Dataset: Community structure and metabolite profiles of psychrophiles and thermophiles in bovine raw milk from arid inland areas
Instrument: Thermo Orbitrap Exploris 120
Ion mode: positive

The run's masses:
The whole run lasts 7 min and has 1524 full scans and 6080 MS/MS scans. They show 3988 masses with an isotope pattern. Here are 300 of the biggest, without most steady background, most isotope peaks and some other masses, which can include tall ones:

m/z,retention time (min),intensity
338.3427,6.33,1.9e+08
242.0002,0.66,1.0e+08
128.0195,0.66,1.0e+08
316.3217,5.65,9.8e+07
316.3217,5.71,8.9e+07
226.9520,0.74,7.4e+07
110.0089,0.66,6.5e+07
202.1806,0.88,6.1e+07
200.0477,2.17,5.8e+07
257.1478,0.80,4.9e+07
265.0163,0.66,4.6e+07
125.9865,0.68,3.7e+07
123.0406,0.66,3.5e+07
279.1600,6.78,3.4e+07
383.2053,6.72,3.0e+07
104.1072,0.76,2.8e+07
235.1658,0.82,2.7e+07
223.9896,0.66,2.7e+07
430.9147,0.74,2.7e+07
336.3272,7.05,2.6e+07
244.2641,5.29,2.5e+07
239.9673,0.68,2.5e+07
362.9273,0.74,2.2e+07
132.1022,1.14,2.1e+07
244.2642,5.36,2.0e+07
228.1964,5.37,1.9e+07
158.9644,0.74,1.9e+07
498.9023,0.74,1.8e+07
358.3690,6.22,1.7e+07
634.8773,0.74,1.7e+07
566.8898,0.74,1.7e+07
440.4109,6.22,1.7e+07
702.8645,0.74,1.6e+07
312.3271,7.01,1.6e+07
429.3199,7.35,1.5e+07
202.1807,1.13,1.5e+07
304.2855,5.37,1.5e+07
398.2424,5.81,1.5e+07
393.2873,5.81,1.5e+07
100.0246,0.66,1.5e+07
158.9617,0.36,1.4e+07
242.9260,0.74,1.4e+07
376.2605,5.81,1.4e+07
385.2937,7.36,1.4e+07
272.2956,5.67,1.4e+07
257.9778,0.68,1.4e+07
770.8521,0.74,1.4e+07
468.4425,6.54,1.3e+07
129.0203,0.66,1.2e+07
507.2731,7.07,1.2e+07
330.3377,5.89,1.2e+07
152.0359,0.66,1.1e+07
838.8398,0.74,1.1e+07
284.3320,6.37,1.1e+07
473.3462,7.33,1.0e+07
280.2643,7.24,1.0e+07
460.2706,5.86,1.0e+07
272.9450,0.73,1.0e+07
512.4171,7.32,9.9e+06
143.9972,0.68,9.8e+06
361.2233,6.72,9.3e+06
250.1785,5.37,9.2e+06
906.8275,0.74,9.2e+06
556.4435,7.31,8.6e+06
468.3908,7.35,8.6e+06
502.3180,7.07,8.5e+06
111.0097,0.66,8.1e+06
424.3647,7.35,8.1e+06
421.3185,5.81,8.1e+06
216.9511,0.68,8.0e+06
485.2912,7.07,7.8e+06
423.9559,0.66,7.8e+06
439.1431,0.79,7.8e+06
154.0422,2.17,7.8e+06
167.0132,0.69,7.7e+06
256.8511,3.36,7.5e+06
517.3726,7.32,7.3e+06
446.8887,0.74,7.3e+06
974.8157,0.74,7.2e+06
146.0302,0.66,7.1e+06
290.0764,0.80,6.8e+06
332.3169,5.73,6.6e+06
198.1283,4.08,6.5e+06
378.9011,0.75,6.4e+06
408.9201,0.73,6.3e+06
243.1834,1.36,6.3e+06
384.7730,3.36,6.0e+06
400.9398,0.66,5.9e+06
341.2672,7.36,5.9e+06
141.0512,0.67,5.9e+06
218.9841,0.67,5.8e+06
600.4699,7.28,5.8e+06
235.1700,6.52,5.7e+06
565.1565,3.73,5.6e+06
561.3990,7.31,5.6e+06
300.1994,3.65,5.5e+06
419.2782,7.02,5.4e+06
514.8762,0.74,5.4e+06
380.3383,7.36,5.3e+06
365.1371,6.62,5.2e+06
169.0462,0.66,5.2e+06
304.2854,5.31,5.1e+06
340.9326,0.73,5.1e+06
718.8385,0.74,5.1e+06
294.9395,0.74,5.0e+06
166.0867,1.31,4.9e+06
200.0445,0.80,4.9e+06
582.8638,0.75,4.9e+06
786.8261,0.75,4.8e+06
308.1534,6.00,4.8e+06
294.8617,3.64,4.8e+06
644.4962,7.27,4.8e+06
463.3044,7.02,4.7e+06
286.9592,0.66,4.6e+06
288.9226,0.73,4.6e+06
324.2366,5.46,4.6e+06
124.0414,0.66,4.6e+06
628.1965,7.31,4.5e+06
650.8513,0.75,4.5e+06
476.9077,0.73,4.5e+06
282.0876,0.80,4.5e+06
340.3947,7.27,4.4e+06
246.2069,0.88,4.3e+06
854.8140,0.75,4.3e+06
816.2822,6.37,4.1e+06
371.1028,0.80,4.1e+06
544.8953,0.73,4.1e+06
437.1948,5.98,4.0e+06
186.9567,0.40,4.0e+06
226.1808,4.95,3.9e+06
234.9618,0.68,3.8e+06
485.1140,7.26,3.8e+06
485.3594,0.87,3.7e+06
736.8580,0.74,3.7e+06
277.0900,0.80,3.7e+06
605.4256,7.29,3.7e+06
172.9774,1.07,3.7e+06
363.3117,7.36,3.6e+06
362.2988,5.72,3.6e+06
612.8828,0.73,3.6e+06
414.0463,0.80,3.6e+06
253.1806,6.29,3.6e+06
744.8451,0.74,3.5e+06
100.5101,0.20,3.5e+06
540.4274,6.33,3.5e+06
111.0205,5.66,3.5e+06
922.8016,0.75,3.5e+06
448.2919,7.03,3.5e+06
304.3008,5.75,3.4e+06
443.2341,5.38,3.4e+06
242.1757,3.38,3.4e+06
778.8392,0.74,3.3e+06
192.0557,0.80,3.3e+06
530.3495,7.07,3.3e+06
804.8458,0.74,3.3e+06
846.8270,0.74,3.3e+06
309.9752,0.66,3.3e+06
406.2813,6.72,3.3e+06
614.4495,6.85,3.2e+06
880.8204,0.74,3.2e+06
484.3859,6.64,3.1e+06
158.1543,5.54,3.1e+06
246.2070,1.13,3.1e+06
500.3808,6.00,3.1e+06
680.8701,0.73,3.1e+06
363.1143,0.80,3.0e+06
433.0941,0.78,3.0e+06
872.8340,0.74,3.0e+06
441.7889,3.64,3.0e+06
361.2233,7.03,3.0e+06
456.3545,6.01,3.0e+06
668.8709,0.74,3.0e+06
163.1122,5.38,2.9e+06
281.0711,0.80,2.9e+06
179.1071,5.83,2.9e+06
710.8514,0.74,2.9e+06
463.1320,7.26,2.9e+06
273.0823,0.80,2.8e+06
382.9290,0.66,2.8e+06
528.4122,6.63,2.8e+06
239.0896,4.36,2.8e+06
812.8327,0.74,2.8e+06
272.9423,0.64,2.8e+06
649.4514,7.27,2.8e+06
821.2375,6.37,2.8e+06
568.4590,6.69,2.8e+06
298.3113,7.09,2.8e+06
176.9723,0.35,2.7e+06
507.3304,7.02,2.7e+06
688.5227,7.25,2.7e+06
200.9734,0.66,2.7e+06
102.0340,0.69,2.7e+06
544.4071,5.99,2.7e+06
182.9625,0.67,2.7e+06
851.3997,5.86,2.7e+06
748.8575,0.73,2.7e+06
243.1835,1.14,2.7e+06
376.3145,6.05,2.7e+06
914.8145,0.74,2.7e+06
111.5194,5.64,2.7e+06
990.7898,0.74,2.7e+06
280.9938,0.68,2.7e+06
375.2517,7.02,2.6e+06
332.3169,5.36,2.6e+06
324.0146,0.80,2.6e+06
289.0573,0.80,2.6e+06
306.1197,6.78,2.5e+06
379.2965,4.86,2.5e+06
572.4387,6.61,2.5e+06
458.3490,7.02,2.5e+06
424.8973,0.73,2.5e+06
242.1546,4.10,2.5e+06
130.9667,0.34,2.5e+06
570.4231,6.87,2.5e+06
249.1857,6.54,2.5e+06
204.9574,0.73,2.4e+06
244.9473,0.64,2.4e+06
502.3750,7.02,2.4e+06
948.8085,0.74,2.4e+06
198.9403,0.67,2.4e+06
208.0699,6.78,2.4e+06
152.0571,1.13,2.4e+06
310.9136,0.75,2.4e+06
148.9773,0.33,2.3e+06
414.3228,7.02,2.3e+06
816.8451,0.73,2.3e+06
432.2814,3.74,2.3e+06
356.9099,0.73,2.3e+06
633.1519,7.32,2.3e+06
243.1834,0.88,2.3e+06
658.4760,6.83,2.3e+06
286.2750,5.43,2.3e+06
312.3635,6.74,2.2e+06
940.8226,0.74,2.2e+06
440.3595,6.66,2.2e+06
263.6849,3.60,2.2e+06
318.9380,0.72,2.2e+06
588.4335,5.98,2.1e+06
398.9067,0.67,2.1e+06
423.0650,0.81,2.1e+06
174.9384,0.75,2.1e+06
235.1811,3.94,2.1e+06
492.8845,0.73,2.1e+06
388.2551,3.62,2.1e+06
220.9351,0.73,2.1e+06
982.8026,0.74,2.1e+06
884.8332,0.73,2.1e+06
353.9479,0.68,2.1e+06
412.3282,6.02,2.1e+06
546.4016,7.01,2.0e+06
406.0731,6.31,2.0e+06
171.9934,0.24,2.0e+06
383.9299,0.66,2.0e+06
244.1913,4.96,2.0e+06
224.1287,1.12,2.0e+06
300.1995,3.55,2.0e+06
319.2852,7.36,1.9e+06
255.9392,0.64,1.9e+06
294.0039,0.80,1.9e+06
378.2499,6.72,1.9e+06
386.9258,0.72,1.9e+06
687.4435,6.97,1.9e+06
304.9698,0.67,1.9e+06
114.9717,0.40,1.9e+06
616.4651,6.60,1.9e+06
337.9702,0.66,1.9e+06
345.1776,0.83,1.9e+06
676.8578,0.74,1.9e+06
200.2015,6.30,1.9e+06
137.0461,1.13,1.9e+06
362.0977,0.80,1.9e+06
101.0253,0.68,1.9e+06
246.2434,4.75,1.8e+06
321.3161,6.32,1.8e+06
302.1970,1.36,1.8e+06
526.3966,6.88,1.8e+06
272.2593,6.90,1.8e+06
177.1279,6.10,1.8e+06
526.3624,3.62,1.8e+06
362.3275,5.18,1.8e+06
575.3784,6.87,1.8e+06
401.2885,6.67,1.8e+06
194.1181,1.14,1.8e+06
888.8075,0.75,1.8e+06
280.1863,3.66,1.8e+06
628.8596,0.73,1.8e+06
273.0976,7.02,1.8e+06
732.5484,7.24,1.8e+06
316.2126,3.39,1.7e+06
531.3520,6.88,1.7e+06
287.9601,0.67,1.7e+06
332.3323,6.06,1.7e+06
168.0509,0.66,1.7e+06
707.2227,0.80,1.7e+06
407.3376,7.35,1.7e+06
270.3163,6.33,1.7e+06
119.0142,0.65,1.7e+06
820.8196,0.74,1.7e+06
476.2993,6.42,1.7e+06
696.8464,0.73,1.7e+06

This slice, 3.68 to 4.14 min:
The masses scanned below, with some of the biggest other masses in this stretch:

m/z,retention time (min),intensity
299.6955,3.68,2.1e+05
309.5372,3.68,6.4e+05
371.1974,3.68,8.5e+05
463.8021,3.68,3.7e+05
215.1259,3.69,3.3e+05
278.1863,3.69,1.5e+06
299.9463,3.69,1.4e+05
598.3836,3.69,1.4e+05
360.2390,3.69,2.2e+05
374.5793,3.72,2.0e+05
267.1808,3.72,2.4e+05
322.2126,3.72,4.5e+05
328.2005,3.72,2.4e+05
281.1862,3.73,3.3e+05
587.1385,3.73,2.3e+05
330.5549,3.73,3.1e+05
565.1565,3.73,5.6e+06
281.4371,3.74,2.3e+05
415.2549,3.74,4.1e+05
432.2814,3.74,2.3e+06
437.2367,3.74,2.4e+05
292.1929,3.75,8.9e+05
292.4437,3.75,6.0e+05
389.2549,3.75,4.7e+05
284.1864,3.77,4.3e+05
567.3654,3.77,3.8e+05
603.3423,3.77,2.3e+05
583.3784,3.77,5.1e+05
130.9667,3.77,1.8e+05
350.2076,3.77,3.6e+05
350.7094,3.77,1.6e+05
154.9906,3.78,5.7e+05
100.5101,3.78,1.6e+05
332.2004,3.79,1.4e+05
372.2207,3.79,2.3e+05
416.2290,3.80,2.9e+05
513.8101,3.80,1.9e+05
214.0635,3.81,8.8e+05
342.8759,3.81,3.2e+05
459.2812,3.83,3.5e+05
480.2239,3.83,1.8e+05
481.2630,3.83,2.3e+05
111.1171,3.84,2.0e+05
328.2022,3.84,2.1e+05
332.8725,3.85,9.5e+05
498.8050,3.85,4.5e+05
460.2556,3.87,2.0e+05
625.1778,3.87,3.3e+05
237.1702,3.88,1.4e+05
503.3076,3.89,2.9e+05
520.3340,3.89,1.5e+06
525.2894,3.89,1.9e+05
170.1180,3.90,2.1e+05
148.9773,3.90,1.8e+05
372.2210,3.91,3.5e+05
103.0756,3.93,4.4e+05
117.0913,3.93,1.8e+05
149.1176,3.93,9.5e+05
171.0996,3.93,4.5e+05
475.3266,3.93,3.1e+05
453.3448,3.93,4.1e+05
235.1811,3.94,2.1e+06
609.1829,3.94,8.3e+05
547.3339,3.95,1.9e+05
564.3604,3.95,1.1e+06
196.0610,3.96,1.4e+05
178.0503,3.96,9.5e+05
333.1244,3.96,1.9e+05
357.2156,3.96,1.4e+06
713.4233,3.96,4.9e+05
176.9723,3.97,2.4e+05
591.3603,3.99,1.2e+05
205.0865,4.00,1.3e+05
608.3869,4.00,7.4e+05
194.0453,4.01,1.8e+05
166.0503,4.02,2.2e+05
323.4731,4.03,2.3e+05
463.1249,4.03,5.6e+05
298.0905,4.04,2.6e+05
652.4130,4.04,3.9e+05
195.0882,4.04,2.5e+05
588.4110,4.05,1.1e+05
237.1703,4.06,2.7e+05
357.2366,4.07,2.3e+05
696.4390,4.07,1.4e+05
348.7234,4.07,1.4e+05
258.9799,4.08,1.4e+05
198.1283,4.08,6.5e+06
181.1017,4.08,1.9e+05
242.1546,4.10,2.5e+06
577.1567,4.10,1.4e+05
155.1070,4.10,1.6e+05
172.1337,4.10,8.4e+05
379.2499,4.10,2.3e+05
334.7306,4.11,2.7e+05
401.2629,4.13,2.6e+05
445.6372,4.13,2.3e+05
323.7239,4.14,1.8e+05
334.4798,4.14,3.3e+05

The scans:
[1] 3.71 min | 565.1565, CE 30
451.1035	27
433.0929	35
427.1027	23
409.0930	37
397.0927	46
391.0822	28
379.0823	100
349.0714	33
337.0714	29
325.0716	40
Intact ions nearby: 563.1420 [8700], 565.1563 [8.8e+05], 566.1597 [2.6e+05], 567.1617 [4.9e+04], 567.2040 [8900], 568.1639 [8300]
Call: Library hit: Isoschaftoside; C26H28O14; [M+H]+; O=c1cc(-c2ccc(O)cc2)oc2c(C3OC(CO)C(O)C(O)C3O)c(O)c(C3OCC(O)C(O)C3O)c(O)c12. Could also be O=c1cc(-c2ccc(O)cc2)oc2c(C3OC(CO)C(O)C(O)C3O)c(O)c(C3OC(CO)C(O)C3O)c(O)c12. Compound class: Flavonoids.
Peak assignments: m/z 325.0716 C18H13O6+; m/z 337.0714 C19H13O6+; m/z 397.0927 C21H17O8+; m/z 427.1027 C22H19O9+; m/z 433.0929 C24H17O8+; m/z 451.1035 C24H19O9+

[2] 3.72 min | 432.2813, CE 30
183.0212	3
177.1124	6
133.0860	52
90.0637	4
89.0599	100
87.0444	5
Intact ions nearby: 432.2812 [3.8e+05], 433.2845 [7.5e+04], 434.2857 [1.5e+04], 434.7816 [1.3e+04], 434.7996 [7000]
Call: Likely Nonaethylene glycol, OCCOCCOCCOCCOCCOCCOCCOCCOCCO (C18H38O10, [M+NH4]+). Likely class: Organooxygen compounds.
Structure candidates for C18H38O10 [M+NH4]+, most likely first: Nonaethylene glycol, OCCOCCOCCOCCOCCOCCOCCOCCOCCO: 0.87; something else: 0.13
Peak assignments: m/z 87.0444 C4H7O2+; m/z 89.0599 C4H9O2+ (piece *CCOCCO); m/z 133.0860 C6H13O3+ (piece *CCOCCOCCO); m/z 177.1124 C8H17O4+ (piece *CCOCCOCCOCCO)

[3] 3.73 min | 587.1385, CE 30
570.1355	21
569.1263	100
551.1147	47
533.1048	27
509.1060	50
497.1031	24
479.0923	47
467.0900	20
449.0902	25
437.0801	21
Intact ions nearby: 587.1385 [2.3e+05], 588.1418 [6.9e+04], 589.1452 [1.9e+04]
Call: Appears at about the same time as scan 1, and the two masses fit one molecule, C26H28O14, as [M+H]+ there and [M+Na]+ here. Going by this scan only: [M+Na]+ of C26H28O14; best candidate, uncertain: Schaftoside, O=c1cc(-c2ccc(O)cc2)oc2c(C3OCC(O)C(O)C3O)c(O)c(C3OC(CO)C(O)C(O)C3O)c(O)c12.

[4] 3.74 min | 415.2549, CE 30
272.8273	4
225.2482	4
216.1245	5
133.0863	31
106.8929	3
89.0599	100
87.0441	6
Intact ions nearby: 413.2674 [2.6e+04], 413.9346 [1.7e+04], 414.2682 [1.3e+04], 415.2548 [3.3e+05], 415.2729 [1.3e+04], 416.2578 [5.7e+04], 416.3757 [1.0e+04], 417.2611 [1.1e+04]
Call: Comes out with scan 2, and together they fit one molecule, C18H38O10, as [M+NH4]+ there and [M+H]+ here. Likely Nonaethylene glycol, OCCOCCOCCOCCOCCOCCOCCOCCOCCO (C18H38O10, [M+H]+). Likely class: Organooxygen compounds.
Structure candidates for C18H38O10 [M+H]+, most likely first: Nonaethylene glycol, OCCOCCOCCOCCOCCOCCOCCOCCOCCO: 0.90; something else: 0.10
Peak assignments: m/z 87.0441 C4H7O2+; m/z 89.0599 C4H9O2+ (piece *CCOCCO); m/z 133.0863 C6H13O3+ (piece *CCOCCOCCO)

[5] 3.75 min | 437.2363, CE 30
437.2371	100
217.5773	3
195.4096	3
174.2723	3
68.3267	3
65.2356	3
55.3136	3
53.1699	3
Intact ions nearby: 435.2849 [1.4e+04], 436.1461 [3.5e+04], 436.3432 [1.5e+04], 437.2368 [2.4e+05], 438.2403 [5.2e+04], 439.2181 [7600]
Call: Comes out with scan 2, and together they fit one molecule, C18H38O10, as [M+NH4]+ there and [M+Na]+ here. So this ion is probably C18H38NaO10+.

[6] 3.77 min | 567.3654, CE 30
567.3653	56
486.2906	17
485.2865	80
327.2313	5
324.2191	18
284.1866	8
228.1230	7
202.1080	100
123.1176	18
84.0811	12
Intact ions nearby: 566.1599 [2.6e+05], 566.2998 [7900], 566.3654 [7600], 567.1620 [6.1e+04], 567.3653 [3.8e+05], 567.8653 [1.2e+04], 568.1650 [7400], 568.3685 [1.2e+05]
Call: Likely formula C30H50N2O8 ([M+H]+, ion C30H51N2O8+).
Peak assignments: m/z 84.0811 C5H10N+; m/z 123.1176 C9H15+; m/z 202.1080 C9H16NO4+; m/z 228.1230 C11H18NO4+; m/z 284.1866 C15H26NO4+; m/z 485.2865 C24H41N2O8+ (loss of C6H10); m/z 567.3653 C30H51N2O8+ (precursor)

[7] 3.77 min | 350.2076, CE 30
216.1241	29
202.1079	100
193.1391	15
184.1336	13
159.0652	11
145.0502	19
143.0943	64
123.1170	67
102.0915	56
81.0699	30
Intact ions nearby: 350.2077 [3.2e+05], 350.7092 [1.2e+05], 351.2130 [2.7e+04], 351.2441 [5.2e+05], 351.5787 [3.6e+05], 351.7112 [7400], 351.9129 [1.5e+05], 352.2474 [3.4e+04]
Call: Fragments with one fitting formula: 159.0652 C7H11O4+, 145.0502 C6H9O4+, 123.1170 C9H15+, 102.0915 C5H12NO+, 81.0699 C6H9+. Candidate ion formulas, none certain: C18H28N3O4+ 0.10.

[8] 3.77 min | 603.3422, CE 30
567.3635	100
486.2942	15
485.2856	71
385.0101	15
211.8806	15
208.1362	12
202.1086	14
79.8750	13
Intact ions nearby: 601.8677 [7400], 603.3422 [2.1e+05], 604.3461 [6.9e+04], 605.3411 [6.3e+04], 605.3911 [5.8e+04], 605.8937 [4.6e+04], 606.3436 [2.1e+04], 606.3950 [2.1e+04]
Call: Candidate ion formulas, none certain: C39H49ClFO2+ 0.16.

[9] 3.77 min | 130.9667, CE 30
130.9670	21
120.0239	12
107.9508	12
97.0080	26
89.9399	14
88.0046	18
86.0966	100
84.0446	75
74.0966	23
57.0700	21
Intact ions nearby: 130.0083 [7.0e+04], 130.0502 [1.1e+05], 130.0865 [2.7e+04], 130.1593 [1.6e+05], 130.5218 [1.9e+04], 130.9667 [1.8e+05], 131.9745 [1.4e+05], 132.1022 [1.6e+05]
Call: No annotation.

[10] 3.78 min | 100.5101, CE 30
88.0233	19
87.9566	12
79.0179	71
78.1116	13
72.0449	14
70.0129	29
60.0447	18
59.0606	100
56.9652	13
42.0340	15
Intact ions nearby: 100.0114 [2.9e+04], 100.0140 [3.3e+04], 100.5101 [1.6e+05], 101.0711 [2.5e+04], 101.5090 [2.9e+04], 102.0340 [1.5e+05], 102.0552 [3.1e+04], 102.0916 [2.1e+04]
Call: No confident match or formula.

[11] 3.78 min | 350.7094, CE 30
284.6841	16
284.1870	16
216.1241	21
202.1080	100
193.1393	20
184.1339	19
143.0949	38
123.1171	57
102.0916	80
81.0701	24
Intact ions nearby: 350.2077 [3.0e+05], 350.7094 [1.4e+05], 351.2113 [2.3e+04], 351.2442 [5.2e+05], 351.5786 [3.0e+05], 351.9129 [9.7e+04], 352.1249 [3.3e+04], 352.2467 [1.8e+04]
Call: Fragments with one fitting formula: 123.1171 C9H15+, 102.0916 C5H12NO+, 81.0701 C6H9+. The spectrum may be mixed.

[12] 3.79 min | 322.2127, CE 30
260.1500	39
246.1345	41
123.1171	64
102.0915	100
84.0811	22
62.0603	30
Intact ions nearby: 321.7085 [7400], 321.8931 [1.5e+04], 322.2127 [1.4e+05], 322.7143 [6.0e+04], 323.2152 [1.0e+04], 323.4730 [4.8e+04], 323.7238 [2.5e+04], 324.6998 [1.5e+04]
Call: Fragments with one fitting formula: 123.1171 C9H15+, 102.0915 C5H12NO+, 84.0811 C5H10N+, 62.0603 C2H8NO+.

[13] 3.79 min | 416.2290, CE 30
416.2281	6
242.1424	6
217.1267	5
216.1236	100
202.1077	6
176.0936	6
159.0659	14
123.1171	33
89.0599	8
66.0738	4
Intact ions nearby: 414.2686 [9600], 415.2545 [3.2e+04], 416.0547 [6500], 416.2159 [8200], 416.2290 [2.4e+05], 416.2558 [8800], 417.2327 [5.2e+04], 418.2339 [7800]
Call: Likely formula C20H33NO8 ([M+H]+, ion C20H34NO8+).
Structure candidates for C20H33NO8 [M+H]+, most likely first: COC(=O)CCC(=O)OCCN1C(C)(C)CC(OC(=O)CCC(=O)O)CC1(C)C (in silico): 0.13; something else: 0.87
Peak assignments: m/z 89.0599 C4H9O2+; m/z 123.1171 C9H15+; m/z 159.0659 C7H11O4+; m/z 202.1077 C9H16NO4+; m/z 216.1236 C10H18NO4+; m/z 416.2281 C20H34NO8+ (precursor)

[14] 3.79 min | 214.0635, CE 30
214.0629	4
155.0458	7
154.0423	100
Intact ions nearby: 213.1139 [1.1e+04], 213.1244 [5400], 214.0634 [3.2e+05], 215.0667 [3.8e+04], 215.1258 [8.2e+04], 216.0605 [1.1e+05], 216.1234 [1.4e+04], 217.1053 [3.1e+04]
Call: Likely formula C10H12ClNO2 ([M+H]+, ion C10H13ClNO2+).
Peak assignments: m/z 154.0423 C8H9ClN+ (loss of C2H4O2); m/z 214.0629 C10H13ClNO2+ (precursor)

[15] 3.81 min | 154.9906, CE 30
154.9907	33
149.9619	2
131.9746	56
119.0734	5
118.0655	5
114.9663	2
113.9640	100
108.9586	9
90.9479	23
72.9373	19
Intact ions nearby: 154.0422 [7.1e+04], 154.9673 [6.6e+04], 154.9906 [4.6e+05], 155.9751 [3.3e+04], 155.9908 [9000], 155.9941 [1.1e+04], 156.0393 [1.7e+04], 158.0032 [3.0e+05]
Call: Likely inorganic or metal-containing ion.

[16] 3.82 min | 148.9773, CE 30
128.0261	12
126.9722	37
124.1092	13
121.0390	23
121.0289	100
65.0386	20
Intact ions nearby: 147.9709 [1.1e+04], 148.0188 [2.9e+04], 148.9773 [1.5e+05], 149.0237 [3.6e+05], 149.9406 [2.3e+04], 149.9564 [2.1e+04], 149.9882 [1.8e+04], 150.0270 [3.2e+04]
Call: Probably not a sample metabolite as such: iron adduct ion, FeC3H6N2Na+. This scan alone may not settle the call. The spectrum may be mixed.

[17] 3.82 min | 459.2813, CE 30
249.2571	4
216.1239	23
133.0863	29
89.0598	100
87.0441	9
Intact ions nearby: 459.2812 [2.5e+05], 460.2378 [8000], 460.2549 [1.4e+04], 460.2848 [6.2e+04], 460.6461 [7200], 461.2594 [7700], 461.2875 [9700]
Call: [M+H]+ of C20H42O11; best candidate, uncertain: decaethylene glycol, OCCOCCOCCOCCOCCOCCOCCOCCOCCOCCO. Likely class: Organooxygen compounds.
Structure candidates for C20H42O11 [M+H]+, most likely first: decaethylene glycol, OCCOCCOCCOCCOCCOCCOCCOCCOCCOCCO: 0.59; something else: 0.41
Peak assignments: m/z 87.0441 C4H7O2+; m/z 89.0598 C4H9O2+; m/z 133.0863 C6H13O3+

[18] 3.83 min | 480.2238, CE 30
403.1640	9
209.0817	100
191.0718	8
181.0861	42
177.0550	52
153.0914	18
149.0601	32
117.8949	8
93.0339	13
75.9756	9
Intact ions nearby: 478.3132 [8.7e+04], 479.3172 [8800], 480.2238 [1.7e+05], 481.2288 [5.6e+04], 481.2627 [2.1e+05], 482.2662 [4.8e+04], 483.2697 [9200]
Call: Likely formula C24H30O9 ([M+NH4]+, ion C24H34NO9+).
Peak assignments: m/z 93.0339 C6H5O+; m/z 149.0601 C9H9O2+; m/z 153.0914 C9H13O2+; m/z 177.0550 C10H9O3+; m/z 181.0861 C10H13O3+; m/z 209.0817 C11H13O4+

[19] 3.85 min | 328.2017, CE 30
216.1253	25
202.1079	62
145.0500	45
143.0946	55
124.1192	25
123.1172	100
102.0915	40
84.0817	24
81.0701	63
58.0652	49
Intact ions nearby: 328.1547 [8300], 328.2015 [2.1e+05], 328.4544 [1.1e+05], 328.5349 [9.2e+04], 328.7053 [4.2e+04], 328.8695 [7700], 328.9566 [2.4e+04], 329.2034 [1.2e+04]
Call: Fragments with one fitting formula: 123.1172 C9H15+, 102.0915 C5H12NO+, 81.0701 C6H9+, 58.0652 C3H8N+. The spectrum may be mixed.

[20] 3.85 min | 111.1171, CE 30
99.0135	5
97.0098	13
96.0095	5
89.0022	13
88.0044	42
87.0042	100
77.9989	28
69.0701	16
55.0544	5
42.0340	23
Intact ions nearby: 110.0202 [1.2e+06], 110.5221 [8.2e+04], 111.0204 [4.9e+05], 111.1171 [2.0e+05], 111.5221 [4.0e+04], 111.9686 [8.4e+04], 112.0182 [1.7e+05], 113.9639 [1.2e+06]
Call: Best ion formula, uncertain: C8H15+. May be an in-source fragment. Much of the strong signal is not assigned to this ion. The spectrum may be mixed.

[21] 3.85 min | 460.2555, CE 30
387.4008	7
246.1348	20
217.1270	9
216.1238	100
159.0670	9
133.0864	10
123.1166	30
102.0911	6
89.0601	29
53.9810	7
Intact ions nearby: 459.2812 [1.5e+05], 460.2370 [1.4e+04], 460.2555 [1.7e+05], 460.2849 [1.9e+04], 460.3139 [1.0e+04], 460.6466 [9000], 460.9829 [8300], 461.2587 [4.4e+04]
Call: Best ion formula, uncertain: C22H38NO9+. This scan alone may not settle the call.
Peak assignments: m/z 89.0601 C4H9O2+; m/z 102.0911 C5H12NO+; m/z 123.1166 C9H15+; m/z 133.0864 C6H13O3+; m/z 216.1238 C10H18NO4+; m/z 246.1348 C11H20NO5+

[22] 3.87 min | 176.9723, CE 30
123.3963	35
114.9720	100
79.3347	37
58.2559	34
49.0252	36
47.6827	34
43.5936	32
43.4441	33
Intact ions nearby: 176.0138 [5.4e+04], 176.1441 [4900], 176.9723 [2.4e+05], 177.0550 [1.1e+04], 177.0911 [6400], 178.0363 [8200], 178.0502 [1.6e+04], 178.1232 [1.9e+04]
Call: Likely inorganic or metal-containing ion. This scan alone may not settle the call.

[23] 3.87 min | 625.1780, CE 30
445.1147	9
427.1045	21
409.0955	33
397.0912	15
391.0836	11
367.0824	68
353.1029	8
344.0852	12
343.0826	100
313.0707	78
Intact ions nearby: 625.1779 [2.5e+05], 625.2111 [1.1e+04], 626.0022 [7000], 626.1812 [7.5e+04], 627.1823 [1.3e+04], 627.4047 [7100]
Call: Ion formula C28H33O16+; adduct and structure open. Likely class: Flavonoids.
Peak assignments: m/z 313.0707 C17H13O6+; m/z 343.0826 C18H15O7+; m/z 353.1029 C20H17O6+; m/z 367.0824 C20H15O7+; m/z 427.1045 C22H19O9+; m/z 445.1147 C22H21O10+

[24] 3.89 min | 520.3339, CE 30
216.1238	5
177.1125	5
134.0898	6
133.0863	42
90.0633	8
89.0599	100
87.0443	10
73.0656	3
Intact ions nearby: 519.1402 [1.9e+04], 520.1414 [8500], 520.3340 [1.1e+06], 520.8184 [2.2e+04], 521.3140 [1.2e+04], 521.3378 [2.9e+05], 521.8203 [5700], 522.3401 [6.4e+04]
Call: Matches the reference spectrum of undecaethylene glycol. Formula C22H46O12, ion [M+NH4]+, structure OCCOCCOCCOCCOCCOCCOCCOCCOCCOCCOCCO. Class: Organic oxygen compounds > Organooxygen compounds.
Peak assignments: m/z 73.0656 C4H9O+; m/z 87.0443 C4H7O2+; m/z 89.0599 C4H9O2+ (piece *CCOCCO); m/z 133.0863 C6H13O3+ (piece *CCOCCOCCO); m/z 177.1125 C8H17O4+ (piece *CCOCCOCCOCCO)

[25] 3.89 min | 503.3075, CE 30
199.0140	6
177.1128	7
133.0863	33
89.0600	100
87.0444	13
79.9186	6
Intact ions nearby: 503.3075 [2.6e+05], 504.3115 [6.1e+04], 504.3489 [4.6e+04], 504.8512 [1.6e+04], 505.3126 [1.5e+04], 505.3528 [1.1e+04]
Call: Comes out with scan 24, and the two masses fit one molecule, C22H46O12, as [M+NH4]+ there and [M+H]+ here. Likely undecaethylene glycol, OCCOCCOCCOCCOCCOCCOCCOCCOCCOCCOCCO (C22H46O12, [M+H]+). Likely class: Organooxygen compounds.
Structure candidates for C22H46O12 [M+H]+, most likely first: undecaethylene glycol, OCCOCCOCCOCCOCCOCCOCCOCCOCCOCCOCCO: 0.86; something else: 0.14
Peak assignments: m/z 87.0444 C4H7O2+; m/z 89.0600 C4H9O2+ (piece *CCOCCO); m/z 133.0863 C6H13O3+ (piece *CCOCCOCCO); m/z 177.1128 C8H17O4+ (piece *CCOCCOCCOCCO)

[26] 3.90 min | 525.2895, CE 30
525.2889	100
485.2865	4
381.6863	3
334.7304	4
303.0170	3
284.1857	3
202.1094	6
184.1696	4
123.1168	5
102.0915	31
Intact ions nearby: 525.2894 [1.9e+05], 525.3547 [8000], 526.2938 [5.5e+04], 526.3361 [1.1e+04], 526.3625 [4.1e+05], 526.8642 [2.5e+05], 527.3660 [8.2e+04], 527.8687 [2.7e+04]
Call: Elutes with scan 24, and the two masses fit one molecule, C22H46O12, as [M+NH4]+ there and [M+Na]+ here. So this ion is probably C22H46NaO12+.

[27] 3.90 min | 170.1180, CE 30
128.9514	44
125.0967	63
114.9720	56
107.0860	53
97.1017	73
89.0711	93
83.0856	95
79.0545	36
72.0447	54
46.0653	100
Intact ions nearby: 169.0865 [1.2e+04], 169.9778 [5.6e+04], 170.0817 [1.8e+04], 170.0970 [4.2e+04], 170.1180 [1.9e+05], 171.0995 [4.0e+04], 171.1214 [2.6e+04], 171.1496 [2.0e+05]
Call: Ion formula C9H16NO2+; adduct and structure open.
Peak assignments: m/z 46.0653 C2H8N+; m/z 72.0447 C3H6NO+ (loss of C6H10O); m/z 79.0545 C6H7+ (loss of C3H9NO2); m/z 83.0856 C6H11+ (loss of C3H5NO2); m/z 97.1017 C7H13+ (loss of C2H3NO2); m/z 107.0860 C8H11+ (loss of CH5NO2); m/z 125.0967 C8H13O+ (loss of CH3NO)

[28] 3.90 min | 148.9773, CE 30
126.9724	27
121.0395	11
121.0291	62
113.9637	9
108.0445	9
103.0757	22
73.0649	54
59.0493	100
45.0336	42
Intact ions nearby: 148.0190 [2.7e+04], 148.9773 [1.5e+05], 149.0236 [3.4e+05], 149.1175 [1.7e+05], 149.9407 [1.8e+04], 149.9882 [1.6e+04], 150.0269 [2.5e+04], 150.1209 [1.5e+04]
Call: Probably not a sample metabolite as such: iron adduct ion, FeC3H6N2Na+. This scan alone may not settle the call. The spectrum may be mixed.

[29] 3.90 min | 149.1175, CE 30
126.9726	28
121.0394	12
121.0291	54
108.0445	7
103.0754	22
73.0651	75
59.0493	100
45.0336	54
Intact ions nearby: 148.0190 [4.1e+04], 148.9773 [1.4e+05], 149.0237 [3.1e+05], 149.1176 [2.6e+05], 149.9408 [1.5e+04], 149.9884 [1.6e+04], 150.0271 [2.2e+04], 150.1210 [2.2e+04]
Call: Likely formula C7H16O3 ([M+H]+, ion C7H17O3+). Likely class: Organooxygen compounds.
Structure candidates for C7H16O3 [M+H]+, most likely first: 1-ethoxy-2-(2-methoxyethoxy)ethane, CCOCCOCCOC: 0.46; something else: 0.54
Peak assignments: m/z 45.0336 C2H5O+; m/z 59.0493 C3H7O+ (loss of C4H10O2); m/z 73.0651 C4H9O+ (loss of C3H8O2); m/z 103.0754 C5H11O2+ (loss of C2H6O)

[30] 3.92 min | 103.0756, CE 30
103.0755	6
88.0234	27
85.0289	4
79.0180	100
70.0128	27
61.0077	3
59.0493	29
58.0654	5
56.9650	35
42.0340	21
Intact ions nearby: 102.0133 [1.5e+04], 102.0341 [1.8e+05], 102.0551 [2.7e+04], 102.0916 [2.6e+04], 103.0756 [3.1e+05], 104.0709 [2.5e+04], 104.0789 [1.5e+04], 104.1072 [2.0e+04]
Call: Best ion formula, uncertain: C5H11O2+. May be an in-source fragment. Much of the strong signal is not assigned to this ion.

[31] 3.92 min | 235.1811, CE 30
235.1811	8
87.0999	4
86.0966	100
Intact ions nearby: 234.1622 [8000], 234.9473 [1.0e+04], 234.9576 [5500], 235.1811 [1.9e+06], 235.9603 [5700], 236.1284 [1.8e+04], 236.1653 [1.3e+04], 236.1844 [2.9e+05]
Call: Likely formula C14H22N2O ([M+H]+, ion C14H23N2O+).
Peak assignments: m/z 86.0966 C5H12N+; m/z 235.1811 C14H23N2O+ (precursor)

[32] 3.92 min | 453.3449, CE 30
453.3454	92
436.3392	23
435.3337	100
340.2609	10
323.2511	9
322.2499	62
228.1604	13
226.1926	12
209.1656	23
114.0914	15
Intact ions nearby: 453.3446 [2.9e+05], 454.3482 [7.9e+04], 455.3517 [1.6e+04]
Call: [M+H]+ of C24H44N4O4; best candidate, uncertain: O=C1CCCCCNC(=O)CCCCCNC(=O)CCCCCNC(=O)CCCCCN1. Likely class: Lactams.
Structure candidates for C24H44N4O4 [M+H]+, most likely first: O=C1CCCCCNC(=O)CCCCCNC(=O)CCCCCNC(=O)CCCCCN1: 0.65; something else: 0.35
Peak assignments: m/z 114.0914 C6H12NO+; m/z 209.1656 C12H21N2O+; m/z 226.1926 C12H24N3O+; m/z 228.1604 C12H22NO3+; m/z 322.2499 C18H32N3O2+; m/z 340.2609 C18H34N3O3+; m/z 435.3337 C24H43N4O3+ (loss of H2O); m/z 453.3454 C24H45N4O4+ (precursor)

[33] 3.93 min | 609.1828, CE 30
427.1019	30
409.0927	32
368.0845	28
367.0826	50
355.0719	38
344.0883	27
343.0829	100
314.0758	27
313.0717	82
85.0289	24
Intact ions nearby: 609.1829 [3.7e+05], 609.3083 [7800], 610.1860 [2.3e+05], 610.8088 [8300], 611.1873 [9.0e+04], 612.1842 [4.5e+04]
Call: Tentatively COc1cc(-c2cc(=O)c3c(O)c(C4OC(CO)C(O)C(O)C4OC4OC(C)C(O)C(O)C4O)c(O)cc3o2)ccc1O or a related isomer (C28H32O15, [M+H]+). Likely class: Flavonoids.
Structure candidates for C28H32O15 [M+H]+, most likely first: COc1cc(-c2cc(=O)c3c(O)c(C4OC(CO)C(O)C(O)C4OC4OC(C)C(O)C(O)C4O)c(O)cc3o2)ccc1O: 0.08; COc1ccc(-c2cc(=O)c3c(O)c(C4OC(CO)C(O)C(O)C4OC4OC(C)C(O)C(O)C4O)c(O)cc3o2)cc1O (in silico): 0.05; COc1cc2oc(-c3ccc(O)c(O)c3)cc(=O)c2c(O)c1C1OC(CO)C(O)C(O)C1OC1OC(C)C(O)C(O)C1O: 0.03; something else: 0.84
Peak assignments: m/z 85.0289 C4H5O2+; m/z 313.0717 C17H13O6+; m/z 343.0829 C18H15O7+; m/z 367.0826 C20H15O7+

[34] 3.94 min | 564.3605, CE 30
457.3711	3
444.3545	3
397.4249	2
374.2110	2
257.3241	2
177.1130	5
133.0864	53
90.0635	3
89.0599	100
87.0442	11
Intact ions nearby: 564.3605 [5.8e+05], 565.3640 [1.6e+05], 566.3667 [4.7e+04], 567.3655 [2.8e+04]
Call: [M+NH4]+ of C24H50O13. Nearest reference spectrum dodecaethylene glycol, C(COCCO)OCCOCCOCCOCCOCCOCCOCCOCCOCCOCCO; the fit is partial, so an isomer is as likely. (Organic oxygen compounds / Organooxygen compounds).
Peak assignments: m/z 87.0442 C4H7O2+; m/z 89.0599 C4H9O2+; m/z 133.0864 C6H13O3+; m/z 177.1130 C8H17O4+

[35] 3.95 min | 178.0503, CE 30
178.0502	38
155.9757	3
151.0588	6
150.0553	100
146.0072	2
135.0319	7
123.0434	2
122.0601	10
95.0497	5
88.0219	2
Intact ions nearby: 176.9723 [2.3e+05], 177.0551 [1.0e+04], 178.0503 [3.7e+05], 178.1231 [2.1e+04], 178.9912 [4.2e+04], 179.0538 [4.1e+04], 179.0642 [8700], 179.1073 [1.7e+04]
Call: Ion formula C9H8NO3+; adduct and structure open.
Peak assignments: m/z 95.0497 C6H7O+ (loss of C3HNO2); m/z 122.0601 C7H8NO+ (loss of C2O2); m/z 150.0553 C8H8NO2+ (loss of CO); m/z 178.0502 C9H8NO3+ (precursor)

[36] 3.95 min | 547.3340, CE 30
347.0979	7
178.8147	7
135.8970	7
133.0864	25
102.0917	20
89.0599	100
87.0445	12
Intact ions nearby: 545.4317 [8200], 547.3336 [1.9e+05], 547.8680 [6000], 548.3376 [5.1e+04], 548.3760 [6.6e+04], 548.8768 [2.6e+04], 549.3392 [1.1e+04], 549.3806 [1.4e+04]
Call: Comes out with scan 34, and together they fit one molecule, C24H50O13, as [M+NH4]+ there and [M+H]+ here. Likely dodecaethylene glycol, OCCOCCOCCOCCOCCOCCOCCOCCOCCOCCOCCOCCO (C24H50O13, [M+H]+). Likely class: Organooxygen compounds.
Structure candidates for C24H50O13 [M+H]+, most likely first: dodecaethylene glycol, OCCOCCOCCOCCOCCOCCOCCOCCOCCOCCOCCOCCO: 0.81; something else: 0.19
Peak assignments: m/z 87.0445 C4H7O2+; m/z 89.0599 C4H9O2+ (piece *CCOCCO); m/z 133.0864 C6H13O3+ (piece *CCOCCOCCO)

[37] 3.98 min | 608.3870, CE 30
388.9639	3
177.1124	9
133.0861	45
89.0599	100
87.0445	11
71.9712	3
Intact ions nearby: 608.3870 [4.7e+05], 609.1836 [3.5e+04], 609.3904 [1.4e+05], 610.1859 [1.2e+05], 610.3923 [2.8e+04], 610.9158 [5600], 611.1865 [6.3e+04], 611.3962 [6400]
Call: Best structure, with high confidence: HO-PEG13-OH, OCCOCCOCCOCCOCCOCCOCCOCCOCCOCCOCCOCCOCCO (C26H54O14, [M+NH4]+). Likely class: Organooxygen compounds.
Structure candidates for C26H54O14 [M+NH4]+, most likely first: HO-PEG13-OH, OCCOCCOCCOCCOCCOCCOCCOCCOCCOCCOCCOCCOCCO: 0.97; something else: 0.03
Peak assignments: m/z 87.0445 C4H7O2+; m/z 89.0599 C4H9O2+ (piece *CCOCCO); m/z 133.0861 C6H13O3+ (piece *CCOCCOCCO); m/z 177.1124 C8H17O4+ (piece *CCOCCOCCOCCO)

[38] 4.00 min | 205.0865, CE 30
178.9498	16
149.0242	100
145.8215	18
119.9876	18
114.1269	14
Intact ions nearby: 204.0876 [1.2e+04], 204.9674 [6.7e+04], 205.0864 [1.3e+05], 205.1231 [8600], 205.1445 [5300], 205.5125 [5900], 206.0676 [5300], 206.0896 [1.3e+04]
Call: Ion formula C12H13O3+; adduct and structure open.
Peak assignments: m/z 149.0242 C8H5O3+ (loss of C4H8)

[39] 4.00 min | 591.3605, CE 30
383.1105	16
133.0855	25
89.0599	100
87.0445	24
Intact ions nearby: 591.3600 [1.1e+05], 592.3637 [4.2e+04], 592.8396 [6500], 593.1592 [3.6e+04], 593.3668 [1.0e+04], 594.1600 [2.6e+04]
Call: Appears at about the same time as scan 37, and together they fit one molecule, C26H54O14, as [M+NH4]+ there and [M+H]+ here. Best structure, with high confidence: HO-PEG13-OH, OCCOCCOCCOCCOCCOCCOCCOCCOCCOCCOCCOCCOCCO (C26H54O14, [M+H]+). Likely class: Organooxygen compounds.
Structure candidates for C26H54O14 [M+H]+, most likely first: HO-PEG13-OH, OCCOCCOCCOCCOCCOCCOCCOCCOCCOCCOCCOCCOCCO: 0.95; something else: 0.05
Peak assignments: m/z 87.0445 C4H7O2+; m/z 89.0599 C4H9O2+ (piece *CCOCCO); m/z 133.0855 C6H13O3+ (piece *CCOCCOCCO)

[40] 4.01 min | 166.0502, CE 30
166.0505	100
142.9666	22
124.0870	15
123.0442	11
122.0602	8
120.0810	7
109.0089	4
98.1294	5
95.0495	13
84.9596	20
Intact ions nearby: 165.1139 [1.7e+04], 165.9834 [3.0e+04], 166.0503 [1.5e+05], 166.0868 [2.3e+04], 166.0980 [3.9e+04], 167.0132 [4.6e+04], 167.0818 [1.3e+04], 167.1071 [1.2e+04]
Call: Ion formula C8H8NO3+; adduct and structure open. This scan alone may not settle the call.

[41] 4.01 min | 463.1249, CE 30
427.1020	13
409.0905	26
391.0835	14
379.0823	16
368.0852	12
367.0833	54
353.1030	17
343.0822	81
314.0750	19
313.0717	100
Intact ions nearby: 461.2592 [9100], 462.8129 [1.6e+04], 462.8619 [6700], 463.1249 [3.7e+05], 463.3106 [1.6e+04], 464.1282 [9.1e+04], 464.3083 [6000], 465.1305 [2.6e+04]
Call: Ion formula C22H23O11+; adduct and structure open. Likely class: Flavonoids.
Peak assignments: m/z 313.0717 C17H13O6+; m/z 343.0822 C18H15O7+; m/z 353.1030 C20H17O6+; m/z 367.0833 C20H15O7+; m/z 379.0823 C21H15O7+

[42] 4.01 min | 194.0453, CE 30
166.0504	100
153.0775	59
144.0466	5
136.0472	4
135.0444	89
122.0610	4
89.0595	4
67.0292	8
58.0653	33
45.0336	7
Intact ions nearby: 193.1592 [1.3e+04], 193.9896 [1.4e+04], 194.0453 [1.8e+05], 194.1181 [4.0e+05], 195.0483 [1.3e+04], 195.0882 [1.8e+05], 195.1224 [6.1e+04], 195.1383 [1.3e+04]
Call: Best ion formula, uncertain: C9H8NO4+. The spectrum may be mixed.
Peak assignments: m/z 122.0610 C7H8NO+ (loss of C2O3); m/z 135.0444 C8H7O2+ (loss of CHNO2); m/z 166.0504 C8H8NO3+ (loss of CO)

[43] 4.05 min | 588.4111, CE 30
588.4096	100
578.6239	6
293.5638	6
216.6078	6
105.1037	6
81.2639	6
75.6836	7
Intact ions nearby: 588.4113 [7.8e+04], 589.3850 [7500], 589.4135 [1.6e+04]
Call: Best ion formula, uncertain: C30H55N5NaO5+. This ion alone may not settle the call.

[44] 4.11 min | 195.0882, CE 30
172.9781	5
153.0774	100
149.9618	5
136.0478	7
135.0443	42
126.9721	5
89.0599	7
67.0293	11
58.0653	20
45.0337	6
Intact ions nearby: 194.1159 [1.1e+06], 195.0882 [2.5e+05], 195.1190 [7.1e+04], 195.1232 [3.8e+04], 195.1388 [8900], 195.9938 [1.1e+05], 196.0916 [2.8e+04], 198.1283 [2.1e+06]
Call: Ion formula C8H11N4O2+; adduct and structure open.
Peak assignments: m/z 45.0337 C2H5O+; m/z 58.0653 C3H8N+; m/z 67.0293 C3H3N2+; m/z 153.0774 C6H9N4O+ (loss of C2H2O)

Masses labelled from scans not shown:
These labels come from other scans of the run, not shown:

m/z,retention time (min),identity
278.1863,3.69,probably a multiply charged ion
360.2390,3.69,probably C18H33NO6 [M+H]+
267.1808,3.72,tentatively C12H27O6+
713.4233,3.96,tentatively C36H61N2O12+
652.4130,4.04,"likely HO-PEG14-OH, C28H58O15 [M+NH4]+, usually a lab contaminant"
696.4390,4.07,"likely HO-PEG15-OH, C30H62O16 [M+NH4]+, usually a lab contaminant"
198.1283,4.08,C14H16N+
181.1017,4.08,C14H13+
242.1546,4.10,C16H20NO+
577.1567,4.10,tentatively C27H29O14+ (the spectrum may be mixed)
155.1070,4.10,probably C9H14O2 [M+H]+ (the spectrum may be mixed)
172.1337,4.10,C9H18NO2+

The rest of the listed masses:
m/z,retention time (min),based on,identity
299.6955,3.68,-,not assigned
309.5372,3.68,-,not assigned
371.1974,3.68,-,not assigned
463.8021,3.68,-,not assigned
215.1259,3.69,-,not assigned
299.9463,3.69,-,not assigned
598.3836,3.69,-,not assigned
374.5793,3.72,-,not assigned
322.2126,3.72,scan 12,not assigned
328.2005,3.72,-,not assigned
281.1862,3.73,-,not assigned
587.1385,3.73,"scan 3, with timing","tentatively Schaftoside, C26H28O14 [M+Na]+, though it may just be [M+Na]+ of the molecule that gives 565.1565 (putatively Isoschaftoside or an isomer)"
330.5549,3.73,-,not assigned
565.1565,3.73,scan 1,"putatively Isoschaftoside or an isomer, C26H28O14 [M+H]+"
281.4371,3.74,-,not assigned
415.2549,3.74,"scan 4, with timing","probably [M+H]+ of the molecule that gives 432.2814 (likely Nonaethylene glycol), usually a lab contaminant"
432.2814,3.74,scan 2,"likely Nonaethylene glycol, C18H38O10 [M+NH4]+, usually a lab contaminant"
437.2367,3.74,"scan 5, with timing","probably [M+Na]+ of the molecule that gives 432.2814 (likely Nonaethylene glycol), usually a lab contaminant"
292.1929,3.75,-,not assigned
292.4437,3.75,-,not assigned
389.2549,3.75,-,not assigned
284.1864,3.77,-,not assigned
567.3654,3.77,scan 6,probably C30H50N2O8 [M+H]+
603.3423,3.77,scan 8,not assigned
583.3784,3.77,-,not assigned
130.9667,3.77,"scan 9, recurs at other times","not assigned (perhaps background, or a peak's tail)"
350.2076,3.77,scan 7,not assigned
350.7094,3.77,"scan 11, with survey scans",probably an isotope peak of 350.2076
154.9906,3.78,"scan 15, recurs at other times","probably an inorganic or metal-containing ion (perhaps background, or a peak's tail)"
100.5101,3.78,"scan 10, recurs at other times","not assigned (perhaps background, or a peak's tail)"
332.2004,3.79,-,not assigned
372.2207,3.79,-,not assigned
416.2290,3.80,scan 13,probably C20H33NO8 [M+H]+
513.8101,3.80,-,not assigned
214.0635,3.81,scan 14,probably C10H12ClNO2 [M+H]+
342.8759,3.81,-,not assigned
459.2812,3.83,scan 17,"tentatively decaethylene glycol, C20H42O11 [M+H]+, usually a lab contaminant"
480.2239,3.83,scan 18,probably C24H30O9 [M+NH4]+
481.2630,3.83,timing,"probably [M+Na]+ of the molecule that gives 459.2812 (tentatively decaethylene glycol), usually a lab contaminant"
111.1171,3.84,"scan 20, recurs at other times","tentatively C8H15+ (the spectrum may be mixed) (perhaps background, or a peak's tail)"
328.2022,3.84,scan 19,not assigned
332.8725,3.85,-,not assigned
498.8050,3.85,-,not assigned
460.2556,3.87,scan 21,tentatively C22H38NO9+
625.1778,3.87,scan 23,C28H33O16+
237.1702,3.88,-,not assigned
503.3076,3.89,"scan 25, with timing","probably [M+H]+ of the molecule that gives 520.3340 (putatively undecaethylene glycol), usually a lab contaminant"
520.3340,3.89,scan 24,"putatively undecaethylene glycol, C22H46O12 [M+NH4]+, usually a lab contaminant"
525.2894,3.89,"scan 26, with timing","probably [M+Na]+ of the molecule that gives 520.3340 (putatively undecaethylene glycol), usually a lab contaminant"
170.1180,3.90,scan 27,C9H16NO2+
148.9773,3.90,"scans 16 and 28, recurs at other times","probably an iron adduct ion (perhaps background, or a peak's tail)"
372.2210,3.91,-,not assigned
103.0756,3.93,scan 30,tentatively C5H11O2+ (the spectrum may be mixed)
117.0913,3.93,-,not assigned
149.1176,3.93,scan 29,probably C7H16O3 [M+H]+
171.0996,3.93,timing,probably [M+Na]+ of the molecule that gives 149.1176 (C7H16O3)
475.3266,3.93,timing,"probably [M+Na]+ of the molecule that gives 453.3448 (tentatively O=C1CCCCCNC(=O)CCCCCNC(=O)CCCCCNC(=O)CCCCCN1), usually a lab contaminant"
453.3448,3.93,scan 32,"tentatively O=C1CCCCCNC(=O)CCCCCNC(=O)CCCCCNC(=O)CCCCCN1, C24H44N4O4 [M+H]+, usually a lab contaminant"
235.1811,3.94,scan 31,probably C14H22N2O [M+H]+
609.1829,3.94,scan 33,"tentatively COc1cc(-c2cc(=O)c3c(O)c(C4OC(CO)C(O)C(O)C4OC4OC(C)C(O)C(O)C4O)c(O)cc3o2)ccc1O or an isomer, C28H32O15 [M+H]+"
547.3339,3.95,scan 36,"likely dodecaethylene glycol, C24H50O13 [M+H]+, usually a lab contaminant"
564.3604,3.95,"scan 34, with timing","probably [M+NH4]+ of the molecule that gives 547.3339 (likely dodecaethylene glycol), usually a lab contaminant"
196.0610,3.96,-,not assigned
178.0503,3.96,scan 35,C9H8NO3+
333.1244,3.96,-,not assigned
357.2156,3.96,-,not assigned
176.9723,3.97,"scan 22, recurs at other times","probably an inorganic or metal-containing ion (perhaps background, or a peak's tail)"
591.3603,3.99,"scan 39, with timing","probably [M+H]+ of the molecule that gives 608.3869 (HO-PEG13-OH), usually a lab contaminant"
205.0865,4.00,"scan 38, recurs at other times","C12H13O3+ (perhaps background, or a peak's tail)"
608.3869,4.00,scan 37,"HO-PEG13-OH, C26H54O14 [M+NH4]+, usually a lab contaminant"
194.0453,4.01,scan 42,tentatively C9H8NO4+ (the spectrum may be mixed)
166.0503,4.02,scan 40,probably C8H8NO3+
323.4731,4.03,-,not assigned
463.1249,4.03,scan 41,C22H23O11+
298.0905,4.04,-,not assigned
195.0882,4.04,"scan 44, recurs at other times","C8H11N4O2+ (perhaps background, or a peak's tail)"
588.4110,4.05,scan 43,tentatively C30H55N5NaO5+
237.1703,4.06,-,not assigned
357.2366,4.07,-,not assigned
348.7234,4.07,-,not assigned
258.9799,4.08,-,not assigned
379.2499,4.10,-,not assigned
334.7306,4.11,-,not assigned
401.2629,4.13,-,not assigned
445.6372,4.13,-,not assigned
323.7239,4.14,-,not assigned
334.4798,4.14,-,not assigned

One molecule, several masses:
- At 3.74 min, 3 masses probably come from one molecule, likely Nonaethylene glycol (C18H38O10), usually a lab contaminant: 432.2814 [M+NH4]+, 415.2549 [M+H]+ and 437.2367 [M+Na]+.
- At 3.83 min, 2 masses probably come from one molecule, tentatively decaethylene glycol (C20H42O11), usually a lab contaminant: 459.2812 [M+H]+ and 481.2630 [M+Na]+.
- At 3.89 min, 3 masses probably come from one molecule, putatively undecaethylene glycol (C22H46O12), usually a lab contaminant: 520.3340 [M+NH4]+, 503.3076 [M+H]+ and 525.2894 [M+Na]+.
- At 3.93 min, 2 masses probably come from one molecule, C7H16O3: 149.1176 [M+H]+ and 171.0996 [M+Na]+.
- At 3.93 min, 2 masses probably come from one molecule, tentatively O=C1CCCCCNC(=O)CCCCCNC(=O)CCCCCNC(=O)CCCCCN1 (C24H44N4O4), usually a lab contaminant: 453.3448 [M+H]+ and 475.3266 [M+Na]+.
- At 3.95 min, 2 masses probably come from one molecule, likely dodecaethylene glycol (C24H50O13), usually a lab contaminant: 547.3339 [M+H]+ and 564.3604 [M+NH4]+.
- At 4.00 min, 2 masses probably come from one molecule, HO-PEG13-OH (C26H54O14), usually a lab contaminant: 608.3869 [M+NH4]+ and 591.3603 [M+H]+.